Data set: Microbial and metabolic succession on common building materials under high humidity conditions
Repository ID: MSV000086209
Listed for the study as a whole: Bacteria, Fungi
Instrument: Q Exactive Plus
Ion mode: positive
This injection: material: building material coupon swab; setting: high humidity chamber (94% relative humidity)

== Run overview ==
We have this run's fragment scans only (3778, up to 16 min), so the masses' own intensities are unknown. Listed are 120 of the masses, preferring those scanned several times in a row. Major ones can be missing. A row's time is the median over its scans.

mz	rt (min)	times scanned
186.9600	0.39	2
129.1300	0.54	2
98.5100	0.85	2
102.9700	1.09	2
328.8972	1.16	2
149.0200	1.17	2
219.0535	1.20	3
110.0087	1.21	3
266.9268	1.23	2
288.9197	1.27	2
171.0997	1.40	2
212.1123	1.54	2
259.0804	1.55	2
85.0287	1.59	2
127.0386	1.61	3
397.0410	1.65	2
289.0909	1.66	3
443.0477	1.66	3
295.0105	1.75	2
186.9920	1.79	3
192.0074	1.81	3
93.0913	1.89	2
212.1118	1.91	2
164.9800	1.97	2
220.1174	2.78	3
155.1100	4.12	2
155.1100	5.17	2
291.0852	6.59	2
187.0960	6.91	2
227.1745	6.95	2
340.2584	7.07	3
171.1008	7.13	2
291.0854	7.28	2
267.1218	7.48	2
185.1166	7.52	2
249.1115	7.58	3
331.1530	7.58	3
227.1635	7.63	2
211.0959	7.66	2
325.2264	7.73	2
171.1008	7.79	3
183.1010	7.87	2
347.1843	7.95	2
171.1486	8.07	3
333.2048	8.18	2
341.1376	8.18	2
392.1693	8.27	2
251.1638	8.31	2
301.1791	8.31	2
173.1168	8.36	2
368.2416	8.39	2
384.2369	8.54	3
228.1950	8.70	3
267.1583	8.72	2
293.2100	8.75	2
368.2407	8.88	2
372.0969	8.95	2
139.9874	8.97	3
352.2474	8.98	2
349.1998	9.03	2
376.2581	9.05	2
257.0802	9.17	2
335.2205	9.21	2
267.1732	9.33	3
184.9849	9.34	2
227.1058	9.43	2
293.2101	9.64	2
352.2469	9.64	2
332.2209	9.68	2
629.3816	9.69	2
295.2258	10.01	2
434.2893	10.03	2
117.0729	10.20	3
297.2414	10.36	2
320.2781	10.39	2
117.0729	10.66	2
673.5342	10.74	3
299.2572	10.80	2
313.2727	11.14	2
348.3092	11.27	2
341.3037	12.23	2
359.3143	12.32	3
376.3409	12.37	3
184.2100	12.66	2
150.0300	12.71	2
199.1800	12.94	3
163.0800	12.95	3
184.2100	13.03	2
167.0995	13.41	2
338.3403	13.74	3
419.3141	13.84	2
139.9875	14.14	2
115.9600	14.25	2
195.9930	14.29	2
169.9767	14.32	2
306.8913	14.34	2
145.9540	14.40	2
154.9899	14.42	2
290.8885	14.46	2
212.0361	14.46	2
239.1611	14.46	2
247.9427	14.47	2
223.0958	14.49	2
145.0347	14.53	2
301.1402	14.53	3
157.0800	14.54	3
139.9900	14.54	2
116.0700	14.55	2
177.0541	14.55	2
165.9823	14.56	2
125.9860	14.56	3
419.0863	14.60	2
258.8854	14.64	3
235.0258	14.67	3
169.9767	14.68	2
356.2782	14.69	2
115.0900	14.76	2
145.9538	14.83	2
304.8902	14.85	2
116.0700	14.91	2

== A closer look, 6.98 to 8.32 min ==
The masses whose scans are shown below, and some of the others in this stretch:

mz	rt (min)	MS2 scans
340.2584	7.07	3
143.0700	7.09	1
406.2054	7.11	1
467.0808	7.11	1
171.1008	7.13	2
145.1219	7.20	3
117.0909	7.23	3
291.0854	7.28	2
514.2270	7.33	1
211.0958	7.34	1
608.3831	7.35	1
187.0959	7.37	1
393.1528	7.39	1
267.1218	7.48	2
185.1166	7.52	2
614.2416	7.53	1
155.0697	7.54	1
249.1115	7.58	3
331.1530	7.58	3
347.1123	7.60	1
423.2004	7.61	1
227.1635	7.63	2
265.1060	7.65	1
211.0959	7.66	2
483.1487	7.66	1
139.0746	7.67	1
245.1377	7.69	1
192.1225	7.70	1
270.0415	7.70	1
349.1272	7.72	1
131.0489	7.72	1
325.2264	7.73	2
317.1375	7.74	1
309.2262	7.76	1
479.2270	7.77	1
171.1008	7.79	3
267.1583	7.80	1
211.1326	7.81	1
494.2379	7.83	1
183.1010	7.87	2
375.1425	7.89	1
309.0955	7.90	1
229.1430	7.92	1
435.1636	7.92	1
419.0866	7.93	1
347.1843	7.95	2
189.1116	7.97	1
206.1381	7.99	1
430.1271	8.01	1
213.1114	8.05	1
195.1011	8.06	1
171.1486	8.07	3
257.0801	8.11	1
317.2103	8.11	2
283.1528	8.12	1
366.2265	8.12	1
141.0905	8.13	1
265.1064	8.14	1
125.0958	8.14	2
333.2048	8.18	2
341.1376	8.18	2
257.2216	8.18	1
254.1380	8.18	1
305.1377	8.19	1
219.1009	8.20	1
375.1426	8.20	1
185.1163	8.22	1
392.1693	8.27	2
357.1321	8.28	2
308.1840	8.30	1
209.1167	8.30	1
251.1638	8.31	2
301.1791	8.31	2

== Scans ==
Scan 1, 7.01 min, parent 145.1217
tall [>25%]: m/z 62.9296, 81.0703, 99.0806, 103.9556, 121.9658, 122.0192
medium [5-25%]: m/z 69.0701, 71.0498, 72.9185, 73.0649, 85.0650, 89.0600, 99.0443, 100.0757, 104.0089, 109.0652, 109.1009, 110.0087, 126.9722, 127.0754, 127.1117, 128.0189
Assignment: Likely formula C8H16O2 ([M+H]+, ion C8H17O2+). Some main peaks are unassigned, so the spectrum may be mixed.

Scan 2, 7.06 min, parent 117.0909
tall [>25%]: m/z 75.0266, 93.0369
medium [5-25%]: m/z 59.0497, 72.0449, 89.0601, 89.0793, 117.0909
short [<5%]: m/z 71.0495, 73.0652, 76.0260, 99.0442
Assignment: Likely formula C6H12O2 ([M+H]+, ion C6H13O2+). Some main peaks are unassigned, so the spectrum may be mixed.

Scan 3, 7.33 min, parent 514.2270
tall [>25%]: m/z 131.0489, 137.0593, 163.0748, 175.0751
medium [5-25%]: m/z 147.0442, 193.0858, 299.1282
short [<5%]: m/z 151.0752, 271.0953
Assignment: Likely formula C24H32O11 ([M+NH4]+, ion C24H36NO11+). Class: Lignan glycosides.
Fragment ions:
  131.0489 = C9H7O+
  137.0593 = C8H9O2+
  147.0442 = C9H7O2+
  151.0752 = C9H11O2+
  163.0748 = C10H11O2+
  175.0751 = C11H11O2+
  193.0858 = C11H13O3+
  271.0953 = C16H15O4+

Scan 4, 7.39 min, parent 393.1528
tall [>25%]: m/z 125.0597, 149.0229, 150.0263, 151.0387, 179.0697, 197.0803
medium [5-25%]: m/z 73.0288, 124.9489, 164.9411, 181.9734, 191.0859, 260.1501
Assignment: The ion is C20H25O8+. Class: Organooxygen compounds.
Fragment ions:
  73.0288 = C3H5O2+
  125.0597 = C7H9O2+
  149.0229 = C8H5O3+
  151.0387 = C8H7O3+
  179.0697 = C10H11O3+
  191.0859 = C15H11+
  197.0803 = C10H13O4+

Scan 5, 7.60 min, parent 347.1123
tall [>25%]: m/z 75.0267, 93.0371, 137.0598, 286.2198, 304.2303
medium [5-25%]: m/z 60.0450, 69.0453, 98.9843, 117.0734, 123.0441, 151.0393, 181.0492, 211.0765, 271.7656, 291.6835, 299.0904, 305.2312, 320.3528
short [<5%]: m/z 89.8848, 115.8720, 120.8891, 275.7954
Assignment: Best ion formula, uncertain: C18H19O7+. This scan alone may not settle the call. Some main peaks are unassigned, so the spectrum may be mixed.

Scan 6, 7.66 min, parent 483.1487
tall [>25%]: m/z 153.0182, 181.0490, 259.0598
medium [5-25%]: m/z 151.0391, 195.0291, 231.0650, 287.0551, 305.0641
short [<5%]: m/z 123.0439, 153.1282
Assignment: Likely formula C22H26O12 ([M+H]+, ion C22H27O12+). Class: Tannins.
Candidates for C22H26O12 [M+H]+, with the chance of each:
  4-Hydroxy-2-methoxyphenol 1-O-(6-O-syringoyl)glucoside, COc1cc(O)ccc1OC1OC(COC(=O)c2cc(OC)c(O)c(OC)c2)C(O)C(O)C1O (10%)
  COc1cc(OC2OC(COC(=O)c3cc(OC)c(O)c(OC)c3)C(O)C(O)C2O)ccc1O (7%)
  not listed (83%)
Fragment ions:
  123.0439 = C7H7O2+
  151.0391 = C8H7O3+
  153.0182 = C7H5O4+
  153.1282 = C10H17O+
  181.0490 = C9H9O4+
  195.0291 = C9H7O5+
  231.0650 = C13H11O4+
  259.0598 = C14H11O5+
  287.0551 = C15H11O6+
  305.0641 = C15H13O7+

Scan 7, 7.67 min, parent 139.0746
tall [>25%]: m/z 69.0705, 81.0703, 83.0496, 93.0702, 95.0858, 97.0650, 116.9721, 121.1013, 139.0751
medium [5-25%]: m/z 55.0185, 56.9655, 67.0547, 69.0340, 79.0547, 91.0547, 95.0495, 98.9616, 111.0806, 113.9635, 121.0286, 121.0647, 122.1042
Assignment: The ion is C8H11O2+.
Fragment ions:
  55.0185 = C3H3O+ (loss of C5H8O)
  67.0547 = C5H7+ (loss of C3H4O2)
  69.0340 = C4H5O+ (loss of C4H6O)
  69.0705 = C5H9+ (loss of C3H2O2)
  79.0547 = C6H7+ (loss of C2H4O2)
  81.0703 = C6H9+ (loss of C2H2O2)
  83.0496 = C5H7O+ (loss of C3H4O)
  91.0547 = C7H7+ (loss of CH4O2)
  93.0702 = C7H9+ (loss of CH2O2)
  95.0495 = C6H7O+ (loss of C2H4O)
  95.0858 = C7H11+ (loss of CO2)
  97.0650 = C6H9O+ (loss of C2H2O)
  111.0806 = C7H11O+ (loss of CO)
  121.0647 = C8H9O+ (loss of H2O)
  139.0751 = C8H11O2+ precursor

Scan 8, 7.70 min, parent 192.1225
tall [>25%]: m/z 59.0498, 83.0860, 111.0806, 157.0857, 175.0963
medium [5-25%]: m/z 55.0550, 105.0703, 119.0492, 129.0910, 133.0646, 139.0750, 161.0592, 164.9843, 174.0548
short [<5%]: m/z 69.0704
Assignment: Likely formula C8H14O4 ([M+NH4]+, ion C8H18NO4+).
Fragment ions:
  55.0550 = C4H7+
  59.0498 = C3H7O+
  69.0704 = C5H9+
  83.0860 = C6H11+
  111.0806 = C7H11O+
  129.0910 = C7H13O2+ (loss of CH5NO2)
  139.0750 = C8H11O2+ (loss of 2 H2O + NH3)
  157.0857 = C8H13O3+ (loss of H2O + NH3)
  175.0963 = C8H15O4+ (loss of NH3)

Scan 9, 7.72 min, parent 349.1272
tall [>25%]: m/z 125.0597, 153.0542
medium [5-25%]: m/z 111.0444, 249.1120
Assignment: Likely formula C18H20O7 ([M+H]+, ion C18H21O7+).
Candidates for C18H20O7 [M+H]+, with the chance of each:
  COc1cc(C(O)C(CO)Oc2ccc(C=O)cc2OC)ccc1O (16%)
  COc1cc(C2Oc3cc(CO)cc(OC)c3OC2CO)ccc1O (5%)
  not listed (79%)
Fragment ions:
  111.0444 = C6H7O2+
  125.0597 = C7H9O2+
  153.0542 = C8H9O3+
  249.1120 = C14H17O4+

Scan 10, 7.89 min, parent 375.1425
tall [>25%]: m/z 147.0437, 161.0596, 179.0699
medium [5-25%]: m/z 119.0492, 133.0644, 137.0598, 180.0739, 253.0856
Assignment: Likely formula C20H22O7 ([M+H]+, ion C20H23O7+).
Candidates for C20H22O7 [M+H]+, with the chance of each:
  Erythro-Guaiacylglycerol-beta-coniferyl aldehyde ether, COc1cc(C(O)C(CO)Oc2ccc(C=CC=O)cc2OC)ccc1O (21%)
  COc1cc(C(O)C(O)COc2ccc(C=CC=O)cc2OC)ccc1O (12%)
  not listed (67%)
Fragment ions:
  119.0492 = C8H7O+
  133.0644 = C9H9O+
  137.0598 = C8H9O2+
  147.0437 = C9H7O2+
  161.0596 = C10H9O2+
  179.0699 = C10H11O3+
  253.0856 = C16H13O3+

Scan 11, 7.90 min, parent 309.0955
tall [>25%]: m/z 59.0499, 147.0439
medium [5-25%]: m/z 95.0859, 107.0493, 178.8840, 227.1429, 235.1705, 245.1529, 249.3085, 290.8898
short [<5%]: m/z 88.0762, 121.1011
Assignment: Likely formula C15H16O7 ([M+H]+, ion C15H17O7+).
Candidates for C15H18O8 [M+H-H2O]+, with the chance of each:
  O=C(O)C=Cc1ccc(OC2OC(CO)C(O)C(O)C2O)cc1 (13%)
  not listed (87%)
Fragment ions:
  59.0499 = C3H7O+
  95.0859 = C7H11+
  107.0493 = C7H7O+
  121.1011 = C9H13+
  147.0439 = C9H7O2+

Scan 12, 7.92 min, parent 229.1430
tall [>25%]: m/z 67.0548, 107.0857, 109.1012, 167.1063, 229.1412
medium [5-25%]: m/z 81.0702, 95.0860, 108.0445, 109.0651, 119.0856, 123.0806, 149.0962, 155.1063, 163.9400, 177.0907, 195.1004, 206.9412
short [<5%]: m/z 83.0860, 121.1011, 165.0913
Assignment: Likely formula C12H20O4 ([M+H]+, ion C12H21O4+).
Fragment ions:
  67.0548 = C5H7+
  81.0702 = C6H9+
  83.0860 = C6H11+
  95.0860 = C7H11+
  107.0857 = C8H11+
  109.0651 = C7H9O+
  109.1012 = C8H13+
  119.0856 = C9H11+
  121.1011 = C9H13+
  123.0806 = C8H11O+
  149.0962 = C10H13O+
  155.1063 = C9H15O2+ (loss of C3H6O2)
  165.0913 = C10H13O2+
  167.1063 = C10H15O2+ (loss of C2H6O2)
  177.0907 = C11H13O2+
  229.1412 = C12H21O4+ precursor

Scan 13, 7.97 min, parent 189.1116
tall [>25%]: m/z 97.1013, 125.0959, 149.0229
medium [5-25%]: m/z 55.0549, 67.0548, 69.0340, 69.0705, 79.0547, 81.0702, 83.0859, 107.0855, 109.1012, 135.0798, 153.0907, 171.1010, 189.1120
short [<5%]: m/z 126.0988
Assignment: [M+H]+ of C9H16O4; best candidate, uncertain: Azelaic acid, O=C(O)CCCCCCCC(=O)O. Class: Fatty Acyls.
Candidates for C9H16O4 [M+H]+, with the chance of each:
  Azelaic acid, O=C(O)CCCCCCCC(=O)O (64%)
  not listed (36%)
Fragment ions:
  55.0549 = C4H7+
  67.0548 = C5H7+
  69.0340 = C4H5O+
  69.0705 = C5H9+
  79.0547 = C6H7+
  81.0702 = C6H9+
  83.0859 = C6H11+
  97.1013 = C7H13+ (loss of C2H4O4)
  107.0855 = C8H11+
  109.1012 = C8H13+ (loss of CH4O4)
  125.0959 = C8H13O+ (loss of CH2O2 + H2O)
  135.0798 = C9H11O+ (loss of 3 H2O)
  153.0907 = C9H13O2+ (loss of 2 H2O)
  171.1010 = C9H15O3+ (loss of H2O)
  189.1120 = C9H17O4+ precursor

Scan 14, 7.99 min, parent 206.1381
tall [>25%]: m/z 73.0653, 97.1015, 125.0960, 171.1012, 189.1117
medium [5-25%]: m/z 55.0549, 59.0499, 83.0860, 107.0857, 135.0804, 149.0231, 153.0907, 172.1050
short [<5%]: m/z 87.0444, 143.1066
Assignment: Elutes with scan 13, and together they fit one molecule, C9H16O4, as [M+H]+ there and [M+NH4]+ here. So this ion is probably C9H20NO4+.
Candidates for C9H16O4 [M+NH4]+, with the chance of each:
  Azelaic acid, O=C(O)CCCCCCCC(=O)O (36%)
  not listed (64%)
Fragment ions:
  55.0549 = C4H7+
  59.0499 = C3H7O+
  73.0653 = C4H9O+
  83.0860 = C6H11+
  87.0444 = C4H7O2+
  97.1015 = C7H13+
  107.0857 = C8H11+
  125.0960 = C8H13O+
  135.0804 = C9H11O+
  143.1066 = C8H15O2+ (loss of CH5NO2)
  153.0907 = C9H13O2+ (loss of 2 H2O + NH3)
  171.1012 = C9H15O3+ (loss of H2O + NH3)
  189.1117 = C9H17O4+ (loss of NH3)

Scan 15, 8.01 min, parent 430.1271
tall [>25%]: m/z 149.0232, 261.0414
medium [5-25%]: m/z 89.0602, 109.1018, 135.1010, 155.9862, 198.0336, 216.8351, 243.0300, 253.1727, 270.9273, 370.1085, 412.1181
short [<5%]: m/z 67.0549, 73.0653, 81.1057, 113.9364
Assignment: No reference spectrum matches. Formula candidates: C25H20NO6+ 0.72; C17H24N3O8S+ 0.28. If right, neutral C25H19NO6, [M+H]+. Assuming C25H20NO6+: assigned product ions: 412.1181 C25H18NO5+, 370.1085 C23H16NO4+, 243.0300 C13H7O5+, 149.0232 C8H5O3+, 73.0653 C4H9O+, 67.0549 C5H7+.

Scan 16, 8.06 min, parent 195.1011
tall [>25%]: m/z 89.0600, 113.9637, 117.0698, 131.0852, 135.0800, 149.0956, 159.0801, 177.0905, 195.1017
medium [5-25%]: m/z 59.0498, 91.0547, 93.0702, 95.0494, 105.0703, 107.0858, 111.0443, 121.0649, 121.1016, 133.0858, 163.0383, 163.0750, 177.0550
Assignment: The ion is C11H15O3+.
Fragment ions:
  59.0498 = C3H7O+
  91.0547 = C7H7+
  93.0702 = C7H9+
  95.0494 = C6H7O+
  105.0703 = C8H9+ (loss of C3H6O3)
  107.0858 = C8H11+ (loss of C3H4O3)
  111.0443 = C6H7O2+ (loss of C5H8O)
  117.0698 = C9H9+ (loss of C2H6O3)
  121.0649 = C8H9O+ (loss of C3H6O2)
  121.1016 = C9H13+ (loss of C2H2O3)
  131.0852 = C10H11+ (loss of CH2O2 + H2O)
  135.0800 = C9H11O+ (loss of C2H4O2)
  149.0956 = C10H13O+ (loss of CH2O2)
  159.0801 = C11H11O+ (loss of 2 H2O)
  163.0750 = C10H11O2+ (loss of CH4O)
  177.0905 = C11H13O2+ (loss of H2O)
  195.1017 = C11H15O3+ precursor

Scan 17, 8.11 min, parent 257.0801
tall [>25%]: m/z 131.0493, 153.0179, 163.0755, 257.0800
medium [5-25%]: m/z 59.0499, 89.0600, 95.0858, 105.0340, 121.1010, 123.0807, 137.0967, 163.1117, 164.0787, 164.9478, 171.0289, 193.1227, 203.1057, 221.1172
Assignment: Likely Pinocembrin, O=C1CC(c2ccccc2)Oc2cc(O)cc(O)c21 (C15H12O4, [M+H]+). Class: Flavonoids.
Candidates for C15H12O4 [M+H]+, with the chance of each:
  Pinocembrin, O=C1CC(c2ccccc2)Oc2cc(O)cc(O)c21 (76%)
  Pinocembrin chalcone, O=C(C=Cc1ccccc1)c1c(O)cc(O)cc1O (6%)
  not listed (18%)
Fragment ions:
  59.0499 = C3H7O+
  105.0340 = C7H5O+ benzoyl
  131.0493 = C9H7O+
  153.0179 = C7H5O4+
  257.0800 = C15H13O4+ precursor

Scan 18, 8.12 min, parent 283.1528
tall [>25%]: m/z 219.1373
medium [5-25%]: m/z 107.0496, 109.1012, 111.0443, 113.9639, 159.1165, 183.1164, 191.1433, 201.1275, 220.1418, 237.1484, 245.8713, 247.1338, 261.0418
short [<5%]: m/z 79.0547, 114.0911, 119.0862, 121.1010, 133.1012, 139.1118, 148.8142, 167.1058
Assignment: Likely formula C15H22O5 ([M+H]+, ion C15H23O5+).
Fragment ions:
  79.0547 = C6H7+
  107.0496 = C7H7O+
  109.1012 = C8H13+
  111.0443 = C6H7O2+
  119.0862 = C9H11+
  121.1010 = C9H13+
  133.1012 = C10H13+
  139.1118 = C9H15O+
  159.1165 = C12H15+
  167.1058 = C10H15O2+
  183.1164 = C14H15+
  191.1433 = C13H19O+ (loss of C2H4O4)
  201.1275 = C14H17O+
  219.1373 = C14H19O2+ (loss of CH2O2 + H2O)
  237.1484 = C14H21O3+ (loss of CH2O2)
  247.1338 = C15H19O3+ (loss of 2 H2O)

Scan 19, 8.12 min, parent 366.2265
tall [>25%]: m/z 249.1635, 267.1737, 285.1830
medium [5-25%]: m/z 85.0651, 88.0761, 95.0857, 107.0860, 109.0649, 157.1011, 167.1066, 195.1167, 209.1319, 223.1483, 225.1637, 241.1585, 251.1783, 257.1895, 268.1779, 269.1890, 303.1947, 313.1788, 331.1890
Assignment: Likely formula C20H28O5 ([M+NH4]+, ion C20H32NO5+).
Fragment ions:
  85.0651 = C5H9O+
  95.0857 = C7H11+
  107.0860 = C8H11+
  109.0649 = C7H9O+
  157.1011 = C12H13+
  167.1066 = C10H15O2+
  195.1167 = C15H15+
  223.1483 = C17H19+
  225.1637 = C17H21+
  241.1585 = C17H21O+
  249.1635 = C19H21+
  251.1783 = C19H23+
  257.1895 = C18H25O+
  267.1737 = C19H23O+
  269.1890 = C19H25O+
  303.1947 = C19H27O3+ (loss of CH5NO2)
  313.1788 = C20H25O3+ (loss of 2 H2O + NH3)
  331.1890 = C20H27O4+ (loss of H2O + NH3)

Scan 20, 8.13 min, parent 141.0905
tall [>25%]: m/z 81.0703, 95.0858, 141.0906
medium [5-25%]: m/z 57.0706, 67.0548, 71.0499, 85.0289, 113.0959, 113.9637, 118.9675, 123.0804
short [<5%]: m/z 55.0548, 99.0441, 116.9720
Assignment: The ion is C8H13O2+.
Fragment ions:
  55.0548 = C4H7+ (loss of C4H6O2)
  57.0706 = C4H9+ (loss of C4H4O2)
  67.0548 = C5H7+ (loss of C3H6O2)
  71.0499 = C4H7O+ (loss of C4H6O)
  81.0703 = C6H9+ (loss of C2H4O2)
  85.0289 = C4H5O2+ (loss of C4H8)
  95.0858 = C7H11+ (loss of CH2O2)
  99.0441 = C5H7O2+ (loss of C3H6)
  113.0959 = C7H13O+ (loss of CO)
  123.0804 = C8H11O+ (loss of H2O)
  141.0906 = C8H13O2+ precursor

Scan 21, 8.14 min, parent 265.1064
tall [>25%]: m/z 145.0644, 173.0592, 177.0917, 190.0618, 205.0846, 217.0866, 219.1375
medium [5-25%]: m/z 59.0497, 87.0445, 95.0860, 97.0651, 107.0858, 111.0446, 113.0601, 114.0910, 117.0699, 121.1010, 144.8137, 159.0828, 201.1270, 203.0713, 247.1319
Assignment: The ion is C14H17O5+.
Fragment ions:
  59.0497 = C3H7O+
  87.0445 = C4H7O2+
  95.0860 = C7H11+
  97.0651 = C6H9O+
  107.0858 = C8H11+
  111.0446 = C6H7O2+
  113.0601 = C6H9O2+
  117.0699 = C9H9+
  121.1010 = C9H13+
  145.0644 = C10H9O+
  173.0592 = C11H9O2+ (loss of C3H8O3)
  177.0917 = C11H13O2+ (loss of C3H4O3)
  190.0618 = C11H10O3+•
  217.0866 = C13H13O3+ (loss of CH4O2)

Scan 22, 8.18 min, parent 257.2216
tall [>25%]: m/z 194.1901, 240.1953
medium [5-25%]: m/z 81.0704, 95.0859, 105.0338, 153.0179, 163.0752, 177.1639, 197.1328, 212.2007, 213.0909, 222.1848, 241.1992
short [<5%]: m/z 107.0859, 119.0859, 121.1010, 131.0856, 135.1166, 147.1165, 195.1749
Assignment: Likely formula C14H25NO2 ([M+NH4]+, ion C14H29N2O2+).
Fragment ions:
  81.0704 = C6H9+
  95.0859 = C7H11+
  105.0338 = C7H5O+
  107.0859 = C8H11+
  119.0859 = C9H11+
  121.1010 = C9H13+
  131.0856 = C10H11+
  135.1166 = C10H15+
  147.1165 = C11H15+
  177.1639 = C13H21+
  194.1901 = C13H24N+ (loss of CH5NO2)
  195.1749 = C13H23O+ (loss of CH6N2O)
  212.2007 = C13H26NO+ (loss of CH3NO)
  222.1848 = C14H24NO+ (loss of H2O + NH3)
  240.1953 = C14H26NO2+ (loss of NH3)

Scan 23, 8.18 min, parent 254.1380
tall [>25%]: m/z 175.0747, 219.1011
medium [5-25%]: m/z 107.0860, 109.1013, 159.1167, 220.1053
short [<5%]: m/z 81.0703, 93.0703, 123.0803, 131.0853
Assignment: Likely formula C13H16O4 ([M+NH4]+, ion C13H20NO4+).
Fragment ions:
  81.0703 = C6H9+
  93.0703 = C7H9+
  107.0860 = C8H11+
  109.1013 = C8H13+
  123.0803 = C8H11O+
  131.0853 = C10H11+
  159.1167 = C12H15+ (loss of CH5NO4)
  175.0747 = C11H11O2+
  219.1011 = C13H15O3+ (loss of H2O + NH3)

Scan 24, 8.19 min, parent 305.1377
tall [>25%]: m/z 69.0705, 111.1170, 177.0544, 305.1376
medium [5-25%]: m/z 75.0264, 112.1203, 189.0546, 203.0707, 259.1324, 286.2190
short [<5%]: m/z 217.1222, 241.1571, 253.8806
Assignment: Likely formula C17H20O5 ([M+H]+, ion C17H21O5+).
Candidates for C17H20O5 [M+H]+, with the chance of each:
  CC1(C(=O)O)CCCC2(C)c3ccc(O)c(O)c3C(=O)CC12 (in silico) (13%)
  not listed (87%)
Fragment ions:
  69.0705 = C5H9+
  111.1170 = C8H15+
  177.0544 = C10H9O3+
  189.0546 = C11H9O3+
  203.0707 = C12H11O3+
  217.1222 = C14H17O2+ (loss of C3H4O3)
  259.1324 = C16H19O3+ (loss of CH2O2)
  305.1376 = C17H21O5+ precursor

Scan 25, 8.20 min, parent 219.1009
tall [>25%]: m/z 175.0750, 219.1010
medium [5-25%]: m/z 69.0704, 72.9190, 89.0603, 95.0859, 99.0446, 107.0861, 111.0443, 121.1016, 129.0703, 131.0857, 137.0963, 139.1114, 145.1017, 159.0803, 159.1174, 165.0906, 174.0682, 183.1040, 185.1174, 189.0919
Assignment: Appears at about the same time as scan 23, and the two masses fit one molecule, C13H16O4, as [M+NH4]+ there and [M+H-H2O]+ here. That would make the ion C13H15O3+.
Fragment ions:
  69.0704 = C5H9+
  95.0859 = C7H11+
  99.0446 = C5H7O2+
  107.0861 = C8H11+
  111.0443 = C6H7O2+
  121.1016 = C9H13+ (loss of C4H2O3)
  129.0703 = C10H9+ (loss of C3H6O3)
  131.0857 = C10H11+ (loss of C3H4O3)
  137.0963 = C9H13O+ (loss of C4H2O2)
  145.1017 = C11H13+ (loss of C2H2O3)
  159.0803 = C11H11O+ (loss of C2H4O2)
  165.0906 = C10H13O2+ (loss of C3H2O)
  175.0750 = C11H11O2+ (loss of C2H4O)
  189.0919 = C12H13O2+ (loss of CH2O)
  219.1010 = C13H15O3+ precursor

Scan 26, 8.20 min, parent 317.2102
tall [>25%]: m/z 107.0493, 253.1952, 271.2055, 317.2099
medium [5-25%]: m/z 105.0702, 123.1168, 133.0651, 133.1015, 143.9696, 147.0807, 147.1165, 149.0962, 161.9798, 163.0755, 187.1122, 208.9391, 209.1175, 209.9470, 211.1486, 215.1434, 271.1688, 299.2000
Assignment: The ion is C20H29O3+.
Fragment ions:
  105.0702 = C8H9+
  107.0493 = C7H7O+
  123.1168 = C9H15+
  133.0651 = C9H9O+
  133.1015 = C10H13+
  147.0807 = C10H11O+
  147.1165 = C11H15+
  149.0962 = C10H13O+
  163.0755 = C10H11O2+
  187.1122 = C13H15O+
  209.1175 = C12H17O3+
  211.1486 = C16H19+
  215.1434 = C15H19O+
  253.1952 = C19H25+ (loss of CH2O2 + H2O)
  271.1688 = C18H23O2+ (loss of C2H6O)
  271.2055 = C19H27O+ (loss of CH2O2)
  299.2000 = C20H27O2+ (loss of H2O)
  317.2099 = C20H29O3+ precursor

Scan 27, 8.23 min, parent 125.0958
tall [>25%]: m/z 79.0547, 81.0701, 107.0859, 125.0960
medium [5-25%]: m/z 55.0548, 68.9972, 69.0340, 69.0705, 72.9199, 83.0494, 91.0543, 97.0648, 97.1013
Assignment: The ion is C8H13O+.
Fragment ions:
  55.0548 = C4H7+ (loss of C4H6O)
  69.0340 = C4H5O+ (loss of C4H8)
  69.0705 = C5H9+ (loss of C3H4O)
  79.0547 = C6H7+ (loss of C2H6O)
  81.0701 = C6H9+ (loss of C2H4O)
  83.0494 = C5H7O+ (loss of C3H6)
  91.0543 = C7H7+
  97.0648 = C6H9O+ (loss of C2H4)
  97.1013 = C7H13+ (loss of CO)
  107.0859 = C8H11+ (loss of H2O)
  125.0960 = C8H13O+ precursor

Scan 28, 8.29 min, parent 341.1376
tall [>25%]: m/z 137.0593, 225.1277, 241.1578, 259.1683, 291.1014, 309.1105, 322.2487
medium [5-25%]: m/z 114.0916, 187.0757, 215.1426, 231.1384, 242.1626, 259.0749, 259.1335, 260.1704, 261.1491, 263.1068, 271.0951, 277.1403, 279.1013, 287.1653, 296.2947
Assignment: Best ion formula, uncertain: C20H21O5+.
Fragment ions:
  137.0593 = C8H9O2+
  187.0757 = C12H11O2+
  225.1277 = C16H17O+
  241.1578 = C17H21O+ (loss of C3O4)
  259.0749 = C18H11O2+
  259.1335 = C16H19O3+ (loss of C4H2O2)
  263.1068 = C18H15O2+ (loss of C2H6O3)
  271.0951 = C16H15O4+ (loss of C4H6O)
  279.1013 = C18H15O3+ (loss of C2H6O2)
  291.1014 = C19H15O3+
  309.1105 = C19H17O4+ (loss of CH4O)

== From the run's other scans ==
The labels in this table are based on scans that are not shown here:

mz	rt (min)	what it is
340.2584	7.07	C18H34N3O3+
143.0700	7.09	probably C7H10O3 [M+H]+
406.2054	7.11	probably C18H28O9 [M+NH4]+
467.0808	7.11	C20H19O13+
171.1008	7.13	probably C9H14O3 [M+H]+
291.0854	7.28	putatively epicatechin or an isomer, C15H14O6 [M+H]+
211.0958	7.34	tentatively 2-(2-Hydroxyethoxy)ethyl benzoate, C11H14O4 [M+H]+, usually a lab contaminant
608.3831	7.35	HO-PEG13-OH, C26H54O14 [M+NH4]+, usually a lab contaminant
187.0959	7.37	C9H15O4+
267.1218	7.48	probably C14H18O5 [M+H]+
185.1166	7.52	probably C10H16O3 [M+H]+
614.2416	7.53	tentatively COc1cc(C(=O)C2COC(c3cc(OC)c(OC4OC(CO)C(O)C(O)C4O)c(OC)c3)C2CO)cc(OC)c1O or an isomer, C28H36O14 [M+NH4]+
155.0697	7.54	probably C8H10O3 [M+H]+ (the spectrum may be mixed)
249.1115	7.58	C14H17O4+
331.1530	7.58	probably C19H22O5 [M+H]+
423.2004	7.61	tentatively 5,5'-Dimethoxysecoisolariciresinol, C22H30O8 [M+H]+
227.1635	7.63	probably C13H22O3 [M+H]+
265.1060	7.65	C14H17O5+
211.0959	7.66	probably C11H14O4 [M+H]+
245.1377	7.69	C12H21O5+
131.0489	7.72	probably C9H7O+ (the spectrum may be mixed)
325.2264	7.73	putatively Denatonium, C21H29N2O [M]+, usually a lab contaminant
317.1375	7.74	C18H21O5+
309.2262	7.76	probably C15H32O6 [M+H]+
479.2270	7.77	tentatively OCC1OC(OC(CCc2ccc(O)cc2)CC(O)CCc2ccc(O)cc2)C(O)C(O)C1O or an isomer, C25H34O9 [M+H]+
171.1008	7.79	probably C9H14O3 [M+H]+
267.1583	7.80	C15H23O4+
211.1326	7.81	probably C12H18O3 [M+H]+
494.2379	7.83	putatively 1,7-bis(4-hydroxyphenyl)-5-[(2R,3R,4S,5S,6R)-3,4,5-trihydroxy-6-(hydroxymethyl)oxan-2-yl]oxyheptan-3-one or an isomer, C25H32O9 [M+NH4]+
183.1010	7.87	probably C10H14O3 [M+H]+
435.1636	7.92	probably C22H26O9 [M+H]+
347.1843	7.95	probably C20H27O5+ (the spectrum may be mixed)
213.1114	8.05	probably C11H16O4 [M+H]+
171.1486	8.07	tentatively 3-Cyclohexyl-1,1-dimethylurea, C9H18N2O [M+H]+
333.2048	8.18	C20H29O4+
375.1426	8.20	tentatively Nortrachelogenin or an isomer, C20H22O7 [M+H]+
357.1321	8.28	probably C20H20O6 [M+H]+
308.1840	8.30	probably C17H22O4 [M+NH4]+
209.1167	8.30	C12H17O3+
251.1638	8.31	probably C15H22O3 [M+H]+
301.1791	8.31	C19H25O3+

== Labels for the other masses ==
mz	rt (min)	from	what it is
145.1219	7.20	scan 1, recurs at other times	probably C8H16O2 [M+H]+ (the spectrum may be mixed) (perhaps background, or a peak's tail)
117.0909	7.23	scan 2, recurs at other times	probably C6H12O2 [M+H]+ (the spectrum may be mixed) (perhaps background, or a peak's tail)
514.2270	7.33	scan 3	probably C24H32O11 [M+NH4]+
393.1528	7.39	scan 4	C20H25O8+
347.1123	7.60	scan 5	tentatively C18H19O7+ (the spectrum may be mixed)
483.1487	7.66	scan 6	probably C22H26O12 [M+H]+
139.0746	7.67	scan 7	C8H11O2+
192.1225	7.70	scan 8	probably C8H14O4 [M+NH4]+
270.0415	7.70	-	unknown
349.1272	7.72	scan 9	probably C18H20O7 [M+H]+
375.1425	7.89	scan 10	probably C20H22O7 [M+H]+
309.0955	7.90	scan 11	probably C15H16O7 [M+H]+
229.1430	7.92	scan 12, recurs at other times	probably C12H20O4 [M+H]+ (perhaps background, or a peak's tail)
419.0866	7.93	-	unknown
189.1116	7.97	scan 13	tentatively Azelaic acid, C9H16O4 [M+H]+
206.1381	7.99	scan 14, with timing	probably [M+NH4]+ of the molecule that gives 189.1116 (tentatively Azelaic acid)
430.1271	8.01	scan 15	unknown
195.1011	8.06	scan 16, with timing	probably [M+H-H2O]+ of the molecule that gives 213.1114 (C11H16O4)
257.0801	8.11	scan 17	likely Pinocembrin, C15H12O4 [M+H]+
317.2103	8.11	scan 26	C20H29O3+
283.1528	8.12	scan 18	probably C15H22O5 [M+H]+
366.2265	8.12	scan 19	probably C20H28O5 [M+NH4]+
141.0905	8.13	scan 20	C8H13O2+
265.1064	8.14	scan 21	C14H17O5+
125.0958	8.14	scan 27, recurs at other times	C8H13O+ (perhaps background, or a peak's tail)
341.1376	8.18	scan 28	tentatively C20H21O5+
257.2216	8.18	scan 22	probably C14H25NO2 [M+NH4]+
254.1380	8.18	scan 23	probably C13H16O4 [M+NH4]+
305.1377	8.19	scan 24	probably C17H20O5 [M+H]+
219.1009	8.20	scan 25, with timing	probably [M+H-H2O]+ of the molecule that gives 254.1380 (C13H16O4)
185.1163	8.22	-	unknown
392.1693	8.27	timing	probably [M+NH4]+ of the molecule that gives 375.1426 (tentatively Nortrachelogenin or an isomer)

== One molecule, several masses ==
- At 7.97 min, 2 masses probably come from one molecule, tentatively Azelaic acid (C9H16O4): 189.1116 [M+H]+ and 206.1381 [M+NH4]+.
- At 8.05 min, 2 masses probably come from one molecule, C11H16O4: 213.1114 [M+H]+ and 195.1011 [M+H-H2O]+.
- At 8.18 min, 2 masses probably come from one molecule, C13H16O4: 254.1380 [M+NH4]+ and 219.1009 [M+H-H2O]+.
- At 8.20 min, 2 masses probably come from one molecule, tentatively Nortrachelogenin or an isomer (C20H22O7): 375.1426 [M+H]+ and 392.1693 [M+NH4]+.